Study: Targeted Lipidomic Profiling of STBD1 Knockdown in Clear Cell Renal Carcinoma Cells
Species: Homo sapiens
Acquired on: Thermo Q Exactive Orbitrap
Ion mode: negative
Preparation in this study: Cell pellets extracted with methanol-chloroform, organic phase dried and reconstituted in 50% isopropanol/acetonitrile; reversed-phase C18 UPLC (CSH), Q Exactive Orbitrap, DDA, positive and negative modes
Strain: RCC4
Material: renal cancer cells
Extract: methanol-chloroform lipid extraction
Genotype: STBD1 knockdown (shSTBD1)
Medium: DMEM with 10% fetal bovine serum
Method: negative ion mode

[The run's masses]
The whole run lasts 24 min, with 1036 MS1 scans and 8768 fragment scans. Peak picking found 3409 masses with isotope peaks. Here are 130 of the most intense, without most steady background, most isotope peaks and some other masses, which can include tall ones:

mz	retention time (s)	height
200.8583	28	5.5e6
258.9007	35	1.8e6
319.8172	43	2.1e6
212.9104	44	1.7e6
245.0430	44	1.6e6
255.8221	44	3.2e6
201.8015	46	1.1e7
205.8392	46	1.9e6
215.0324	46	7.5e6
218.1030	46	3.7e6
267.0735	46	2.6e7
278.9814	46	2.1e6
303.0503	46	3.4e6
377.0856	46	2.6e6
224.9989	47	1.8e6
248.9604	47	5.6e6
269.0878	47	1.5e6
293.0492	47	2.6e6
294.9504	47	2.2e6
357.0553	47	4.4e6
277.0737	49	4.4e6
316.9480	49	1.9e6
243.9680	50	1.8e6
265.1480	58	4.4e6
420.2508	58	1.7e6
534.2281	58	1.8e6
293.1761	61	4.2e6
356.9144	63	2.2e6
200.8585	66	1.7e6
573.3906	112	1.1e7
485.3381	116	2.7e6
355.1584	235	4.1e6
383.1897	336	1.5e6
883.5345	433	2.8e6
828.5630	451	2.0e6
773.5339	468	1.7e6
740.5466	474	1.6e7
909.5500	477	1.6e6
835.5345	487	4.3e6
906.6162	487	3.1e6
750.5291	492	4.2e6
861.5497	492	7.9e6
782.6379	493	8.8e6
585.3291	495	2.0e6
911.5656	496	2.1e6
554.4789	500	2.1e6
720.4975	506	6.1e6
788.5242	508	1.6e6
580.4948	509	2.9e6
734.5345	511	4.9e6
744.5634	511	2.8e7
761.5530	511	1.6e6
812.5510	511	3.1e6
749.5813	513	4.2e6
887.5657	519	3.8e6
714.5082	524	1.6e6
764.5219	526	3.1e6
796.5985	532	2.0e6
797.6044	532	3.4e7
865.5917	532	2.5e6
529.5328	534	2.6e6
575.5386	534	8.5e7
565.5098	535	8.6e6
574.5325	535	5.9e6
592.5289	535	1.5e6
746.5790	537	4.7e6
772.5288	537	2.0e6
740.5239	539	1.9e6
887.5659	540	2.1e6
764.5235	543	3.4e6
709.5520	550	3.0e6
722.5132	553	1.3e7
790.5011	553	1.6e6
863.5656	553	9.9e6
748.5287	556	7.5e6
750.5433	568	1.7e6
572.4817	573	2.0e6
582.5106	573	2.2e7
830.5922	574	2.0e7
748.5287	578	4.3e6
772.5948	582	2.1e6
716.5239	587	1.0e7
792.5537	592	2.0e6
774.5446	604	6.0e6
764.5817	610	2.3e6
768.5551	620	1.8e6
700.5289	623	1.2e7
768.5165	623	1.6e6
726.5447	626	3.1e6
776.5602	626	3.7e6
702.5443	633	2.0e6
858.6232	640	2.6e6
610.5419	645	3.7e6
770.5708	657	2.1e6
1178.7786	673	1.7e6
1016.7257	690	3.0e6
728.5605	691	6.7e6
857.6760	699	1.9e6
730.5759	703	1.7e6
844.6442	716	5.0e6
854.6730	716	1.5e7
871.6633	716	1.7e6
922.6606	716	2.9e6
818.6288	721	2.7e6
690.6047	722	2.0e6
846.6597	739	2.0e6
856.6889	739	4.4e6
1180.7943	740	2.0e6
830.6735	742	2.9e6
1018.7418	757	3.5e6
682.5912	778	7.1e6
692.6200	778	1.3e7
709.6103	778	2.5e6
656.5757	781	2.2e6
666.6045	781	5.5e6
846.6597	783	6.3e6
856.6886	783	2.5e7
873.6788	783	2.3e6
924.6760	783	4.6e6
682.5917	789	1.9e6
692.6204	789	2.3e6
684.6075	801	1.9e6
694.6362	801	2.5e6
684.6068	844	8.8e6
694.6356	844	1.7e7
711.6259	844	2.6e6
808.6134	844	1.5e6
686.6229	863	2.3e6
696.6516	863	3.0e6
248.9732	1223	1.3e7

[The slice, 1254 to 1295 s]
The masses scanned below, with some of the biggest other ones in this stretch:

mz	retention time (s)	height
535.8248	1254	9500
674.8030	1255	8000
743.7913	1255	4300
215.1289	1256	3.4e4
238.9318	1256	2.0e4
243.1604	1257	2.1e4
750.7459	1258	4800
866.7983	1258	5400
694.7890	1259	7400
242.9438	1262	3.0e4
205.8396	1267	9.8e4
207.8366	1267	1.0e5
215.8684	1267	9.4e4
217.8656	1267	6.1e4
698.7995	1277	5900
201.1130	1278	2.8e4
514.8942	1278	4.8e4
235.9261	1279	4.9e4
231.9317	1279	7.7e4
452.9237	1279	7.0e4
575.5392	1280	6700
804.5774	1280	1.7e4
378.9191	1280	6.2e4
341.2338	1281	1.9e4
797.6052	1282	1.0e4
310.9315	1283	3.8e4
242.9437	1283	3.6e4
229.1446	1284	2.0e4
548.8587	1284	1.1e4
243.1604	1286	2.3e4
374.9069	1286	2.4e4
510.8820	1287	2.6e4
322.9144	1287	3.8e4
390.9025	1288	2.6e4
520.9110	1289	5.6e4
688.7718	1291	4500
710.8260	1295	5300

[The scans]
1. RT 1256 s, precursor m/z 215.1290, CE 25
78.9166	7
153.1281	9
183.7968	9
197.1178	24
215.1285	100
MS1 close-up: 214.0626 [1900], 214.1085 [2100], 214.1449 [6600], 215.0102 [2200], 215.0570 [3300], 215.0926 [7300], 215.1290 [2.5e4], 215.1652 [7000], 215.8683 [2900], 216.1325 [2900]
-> C11H19O4-; most likely C11H20O4 as [M-H]-. No structure assigned.
Peak assignments:
  m/z 215.1285 C11H19O4- precursor
  m/z 197.1178 C11H17O3- loss of H2O
  m/z 153.1281 C10H17O- loss of CH2O3
Chance of each structure for C11H20O4 [M-H]-:
  0.44 Undecanedioic acid, O=C(O)CCCCCCCCCC(=O)O
  0.56 other

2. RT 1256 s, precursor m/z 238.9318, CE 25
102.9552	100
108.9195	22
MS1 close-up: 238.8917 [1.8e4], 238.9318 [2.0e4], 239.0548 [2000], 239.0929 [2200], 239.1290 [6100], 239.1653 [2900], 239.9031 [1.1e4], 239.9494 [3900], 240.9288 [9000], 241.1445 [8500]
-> Reads as inorganic or metal-containing ion. This scan alone may not settle the call. The spectrum may be mixed.

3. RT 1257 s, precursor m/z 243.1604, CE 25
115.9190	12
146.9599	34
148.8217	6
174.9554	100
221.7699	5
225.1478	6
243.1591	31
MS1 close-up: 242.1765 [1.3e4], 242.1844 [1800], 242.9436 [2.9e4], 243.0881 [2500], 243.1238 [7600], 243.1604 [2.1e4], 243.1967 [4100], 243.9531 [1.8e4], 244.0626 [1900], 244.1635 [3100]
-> Ion formula probably C13H23O4-. Some main peaks are unassigned, so the spectrum may be mixed. The spectrum may be mixed.

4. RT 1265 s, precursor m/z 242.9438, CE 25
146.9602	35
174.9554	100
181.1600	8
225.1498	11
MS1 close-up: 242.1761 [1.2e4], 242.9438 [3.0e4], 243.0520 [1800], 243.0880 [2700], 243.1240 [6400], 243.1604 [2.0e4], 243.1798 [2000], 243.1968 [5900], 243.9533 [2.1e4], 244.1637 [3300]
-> Reads as inorganic or metal-containing ion. This scan alone may not settle the call. The spectrum may be mixed.

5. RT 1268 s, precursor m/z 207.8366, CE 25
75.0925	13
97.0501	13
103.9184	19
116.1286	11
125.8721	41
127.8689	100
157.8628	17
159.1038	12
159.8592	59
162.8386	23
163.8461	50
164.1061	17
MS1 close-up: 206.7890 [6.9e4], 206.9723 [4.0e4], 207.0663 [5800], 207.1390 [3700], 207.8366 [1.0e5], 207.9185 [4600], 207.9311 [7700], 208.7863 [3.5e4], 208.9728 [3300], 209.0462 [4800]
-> Reads as inorganic or metal-containing ion.

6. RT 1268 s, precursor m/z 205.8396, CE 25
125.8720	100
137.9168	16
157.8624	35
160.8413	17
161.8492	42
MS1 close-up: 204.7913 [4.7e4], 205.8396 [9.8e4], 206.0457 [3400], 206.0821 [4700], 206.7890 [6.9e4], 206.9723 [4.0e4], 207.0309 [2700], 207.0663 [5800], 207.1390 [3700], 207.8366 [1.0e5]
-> Reads as inorganic or metal-containing ion.

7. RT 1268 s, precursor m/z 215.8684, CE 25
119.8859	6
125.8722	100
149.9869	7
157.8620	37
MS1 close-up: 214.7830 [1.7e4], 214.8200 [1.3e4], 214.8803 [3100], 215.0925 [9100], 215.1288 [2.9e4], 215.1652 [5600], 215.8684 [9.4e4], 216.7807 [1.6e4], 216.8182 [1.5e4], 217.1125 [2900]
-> Reads as inorganic or metal-containing ion.

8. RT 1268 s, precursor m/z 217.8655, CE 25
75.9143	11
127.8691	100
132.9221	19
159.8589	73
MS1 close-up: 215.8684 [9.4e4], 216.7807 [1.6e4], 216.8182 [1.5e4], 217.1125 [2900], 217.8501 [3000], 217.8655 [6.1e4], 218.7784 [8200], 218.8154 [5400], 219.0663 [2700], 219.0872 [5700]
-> Reads as inorganic or metal-containing ion.

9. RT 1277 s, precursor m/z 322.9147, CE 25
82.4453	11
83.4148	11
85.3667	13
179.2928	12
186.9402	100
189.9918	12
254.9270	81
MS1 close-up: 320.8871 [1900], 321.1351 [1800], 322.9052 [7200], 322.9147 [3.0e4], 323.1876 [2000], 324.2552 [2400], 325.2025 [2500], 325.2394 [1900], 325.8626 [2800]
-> Reads as salt cluster ion (C2H6O7F3Na2K2-). This scan alone may not settle the call.

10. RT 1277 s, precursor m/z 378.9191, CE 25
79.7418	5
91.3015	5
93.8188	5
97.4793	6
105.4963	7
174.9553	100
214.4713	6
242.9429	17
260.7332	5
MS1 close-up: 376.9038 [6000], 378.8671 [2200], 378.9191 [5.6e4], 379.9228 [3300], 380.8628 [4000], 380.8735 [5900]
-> Reads as inorganic or metal-containing ion. This scan alone may not settle the call.

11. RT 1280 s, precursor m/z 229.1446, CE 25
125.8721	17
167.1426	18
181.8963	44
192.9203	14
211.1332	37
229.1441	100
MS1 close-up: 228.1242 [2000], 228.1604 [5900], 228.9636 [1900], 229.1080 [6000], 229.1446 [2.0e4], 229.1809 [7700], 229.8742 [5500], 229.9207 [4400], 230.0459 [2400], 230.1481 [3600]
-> C12H21O4-; most likely C12H22O4 as [M-H]-. No structure assigned.

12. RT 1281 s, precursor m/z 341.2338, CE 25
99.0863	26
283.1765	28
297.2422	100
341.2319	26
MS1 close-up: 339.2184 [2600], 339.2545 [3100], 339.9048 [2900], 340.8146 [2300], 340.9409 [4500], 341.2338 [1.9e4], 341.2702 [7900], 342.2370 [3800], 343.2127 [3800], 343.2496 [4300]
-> Ion formula probably C19H33O5-.

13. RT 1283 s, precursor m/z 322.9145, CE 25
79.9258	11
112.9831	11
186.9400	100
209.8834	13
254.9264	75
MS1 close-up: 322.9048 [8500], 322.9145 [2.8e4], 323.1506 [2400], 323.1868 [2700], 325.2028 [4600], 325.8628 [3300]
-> Reads as salt cluster ion (C2H6O7F3Na2K2-).

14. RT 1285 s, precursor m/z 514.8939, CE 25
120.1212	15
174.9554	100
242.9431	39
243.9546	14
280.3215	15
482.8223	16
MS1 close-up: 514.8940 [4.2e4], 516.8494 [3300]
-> Reads as inorganic or metal-containing ion.

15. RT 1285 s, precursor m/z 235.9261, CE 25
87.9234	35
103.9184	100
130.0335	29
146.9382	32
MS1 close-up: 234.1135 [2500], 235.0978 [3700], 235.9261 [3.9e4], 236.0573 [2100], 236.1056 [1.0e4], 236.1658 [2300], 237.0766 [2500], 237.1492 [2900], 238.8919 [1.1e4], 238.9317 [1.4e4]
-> Reads as inorganic or metal-containing ion.

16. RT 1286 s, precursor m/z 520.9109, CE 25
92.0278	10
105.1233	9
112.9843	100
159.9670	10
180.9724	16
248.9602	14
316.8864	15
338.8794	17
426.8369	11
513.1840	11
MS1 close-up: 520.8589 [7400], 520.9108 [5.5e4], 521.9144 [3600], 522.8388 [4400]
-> Reads as inorganic or metal-containing ion.

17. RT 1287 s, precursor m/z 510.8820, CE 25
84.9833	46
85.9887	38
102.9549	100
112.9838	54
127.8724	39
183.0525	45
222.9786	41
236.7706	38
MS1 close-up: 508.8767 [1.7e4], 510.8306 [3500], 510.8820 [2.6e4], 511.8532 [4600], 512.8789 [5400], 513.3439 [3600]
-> Reads as inorganic or metal-containing ion.

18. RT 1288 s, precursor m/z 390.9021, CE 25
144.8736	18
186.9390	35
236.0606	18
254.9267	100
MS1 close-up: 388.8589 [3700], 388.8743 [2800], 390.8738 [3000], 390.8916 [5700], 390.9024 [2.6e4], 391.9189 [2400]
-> Reads as inorganic or metal-containing ion.

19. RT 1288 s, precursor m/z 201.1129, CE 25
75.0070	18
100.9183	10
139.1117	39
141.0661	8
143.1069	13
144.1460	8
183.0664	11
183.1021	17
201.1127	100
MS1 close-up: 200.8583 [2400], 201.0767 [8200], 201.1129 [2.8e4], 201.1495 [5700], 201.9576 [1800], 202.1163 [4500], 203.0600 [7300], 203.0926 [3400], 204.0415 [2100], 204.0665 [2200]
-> Ion formula probably C10H17O4-.

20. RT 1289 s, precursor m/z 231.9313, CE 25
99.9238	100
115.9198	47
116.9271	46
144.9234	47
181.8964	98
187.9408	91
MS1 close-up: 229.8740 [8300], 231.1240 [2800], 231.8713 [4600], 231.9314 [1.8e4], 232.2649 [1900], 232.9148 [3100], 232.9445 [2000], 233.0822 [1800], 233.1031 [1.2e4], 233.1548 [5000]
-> Reads as inorganic or metal-containing ion.

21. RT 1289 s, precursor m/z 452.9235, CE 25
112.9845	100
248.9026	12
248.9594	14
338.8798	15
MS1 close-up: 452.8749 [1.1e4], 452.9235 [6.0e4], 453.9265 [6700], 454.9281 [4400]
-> Reads as inorganic or metal-containing ion.

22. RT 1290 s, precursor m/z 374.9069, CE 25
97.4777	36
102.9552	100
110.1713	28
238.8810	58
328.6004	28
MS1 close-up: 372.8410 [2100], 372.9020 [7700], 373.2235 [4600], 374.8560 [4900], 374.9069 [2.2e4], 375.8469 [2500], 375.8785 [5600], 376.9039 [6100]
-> Ion formula probably C12H5Cl2N2O4S2-. This scan alone may not settle the call.

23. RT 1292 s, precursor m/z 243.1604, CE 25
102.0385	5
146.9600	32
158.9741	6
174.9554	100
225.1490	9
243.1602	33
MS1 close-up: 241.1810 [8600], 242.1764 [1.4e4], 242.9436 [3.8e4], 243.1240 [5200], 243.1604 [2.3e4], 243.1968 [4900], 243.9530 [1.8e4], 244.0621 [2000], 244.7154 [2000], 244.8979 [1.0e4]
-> Ion formula probably C13H23O4-. Some main peaks are unassigned, so the spectrum may be mixed. The spectrum may be mixed.

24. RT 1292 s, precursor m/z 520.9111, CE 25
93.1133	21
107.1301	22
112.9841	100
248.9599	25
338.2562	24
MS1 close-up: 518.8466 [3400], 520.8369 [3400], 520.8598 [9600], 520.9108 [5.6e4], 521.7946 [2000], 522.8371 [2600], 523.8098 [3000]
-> Reads as inorganic or metal-containing ion. This scan alone may not settle the call.

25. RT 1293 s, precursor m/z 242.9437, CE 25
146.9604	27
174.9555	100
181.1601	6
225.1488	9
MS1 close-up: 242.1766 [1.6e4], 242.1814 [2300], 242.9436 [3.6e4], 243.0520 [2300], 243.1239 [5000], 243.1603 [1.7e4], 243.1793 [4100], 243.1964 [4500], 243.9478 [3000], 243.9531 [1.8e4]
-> Reads as inorganic or metal-containing ion. This scan alone may not settle the call.

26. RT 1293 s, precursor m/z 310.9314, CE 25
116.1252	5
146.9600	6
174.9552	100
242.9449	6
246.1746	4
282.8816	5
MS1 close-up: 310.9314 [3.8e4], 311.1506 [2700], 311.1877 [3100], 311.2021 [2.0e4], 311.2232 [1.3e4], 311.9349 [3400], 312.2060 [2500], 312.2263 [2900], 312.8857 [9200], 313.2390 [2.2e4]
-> Reads as inorganic or metal-containing ion. The spectrum may be mixed.

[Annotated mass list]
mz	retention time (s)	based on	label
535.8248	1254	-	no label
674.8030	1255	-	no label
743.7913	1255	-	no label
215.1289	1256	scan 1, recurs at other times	probably C11H20O4 [M-H]- (perhaps background, or a peak's tail)
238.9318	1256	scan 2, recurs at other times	probably an inorganic or metal-containing ion (perhaps background, or a peak's tail)
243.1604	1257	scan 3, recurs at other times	tentatively C13H23O4- (the spectrum may be mixed) (perhaps background, or a peak's tail)
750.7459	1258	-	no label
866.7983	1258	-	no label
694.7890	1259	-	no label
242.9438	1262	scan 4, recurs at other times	probably an inorganic or metal-containing ion (perhaps background, or a peak's tail)
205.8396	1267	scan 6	probably an inorganic or metal-containing ion
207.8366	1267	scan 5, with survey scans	probably an isotope peak of 205.8396
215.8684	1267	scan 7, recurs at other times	probably an inorganic or metal-containing ion (perhaps background, or a peak's tail)
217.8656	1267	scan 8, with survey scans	probably an isotope peak of 215.8684
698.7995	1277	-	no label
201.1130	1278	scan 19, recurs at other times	tentatively C10H17O4- (perhaps background, or a peak's tail)
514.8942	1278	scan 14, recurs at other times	probably an inorganic or metal-containing ion (perhaps background, or a peak's tail)
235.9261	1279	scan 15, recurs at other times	probably an inorganic or metal-containing ion (perhaps background, or a peak's tail)
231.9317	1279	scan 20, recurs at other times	probably an inorganic or metal-containing ion (perhaps background, or a peak's tail)
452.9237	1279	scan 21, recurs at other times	probably an inorganic or metal-containing ion (perhaps background, or a peak's tail)
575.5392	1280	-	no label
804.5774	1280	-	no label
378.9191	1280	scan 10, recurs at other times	probably an inorganic or metal-containing ion (perhaps background, or a peak's tail)
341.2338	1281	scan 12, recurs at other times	tentatively C19H33O5- (perhaps background, or a peak's tail)
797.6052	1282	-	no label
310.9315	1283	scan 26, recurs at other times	probably an inorganic or metal-containing ion (perhaps background, or a peak's tail)
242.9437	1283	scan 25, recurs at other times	probably an inorganic or metal-containing ion (perhaps background, or a peak's tail)
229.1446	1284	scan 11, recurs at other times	probably C12H22O4 [M-H]- (perhaps background, or a peak's tail)
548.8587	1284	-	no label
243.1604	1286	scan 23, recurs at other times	tentatively C13H23O4- (the spectrum may be mixed) (perhaps background, or a peak's tail)
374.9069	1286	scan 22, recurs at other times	tentatively C12H5Cl2N2O4S2- (perhaps background, or a peak's tail)
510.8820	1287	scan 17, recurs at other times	probably an inorganic or metal-containing ion (perhaps background, or a peak's tail)
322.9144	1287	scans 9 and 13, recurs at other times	probably a salt cluster ion (perhaps background, or a peak's tail)
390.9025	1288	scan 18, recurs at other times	probably an inorganic or metal-containing ion (perhaps background, or a peak's tail)
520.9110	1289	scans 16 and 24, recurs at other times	probably an inorganic or metal-containing ion (perhaps background, or a peak's tail)
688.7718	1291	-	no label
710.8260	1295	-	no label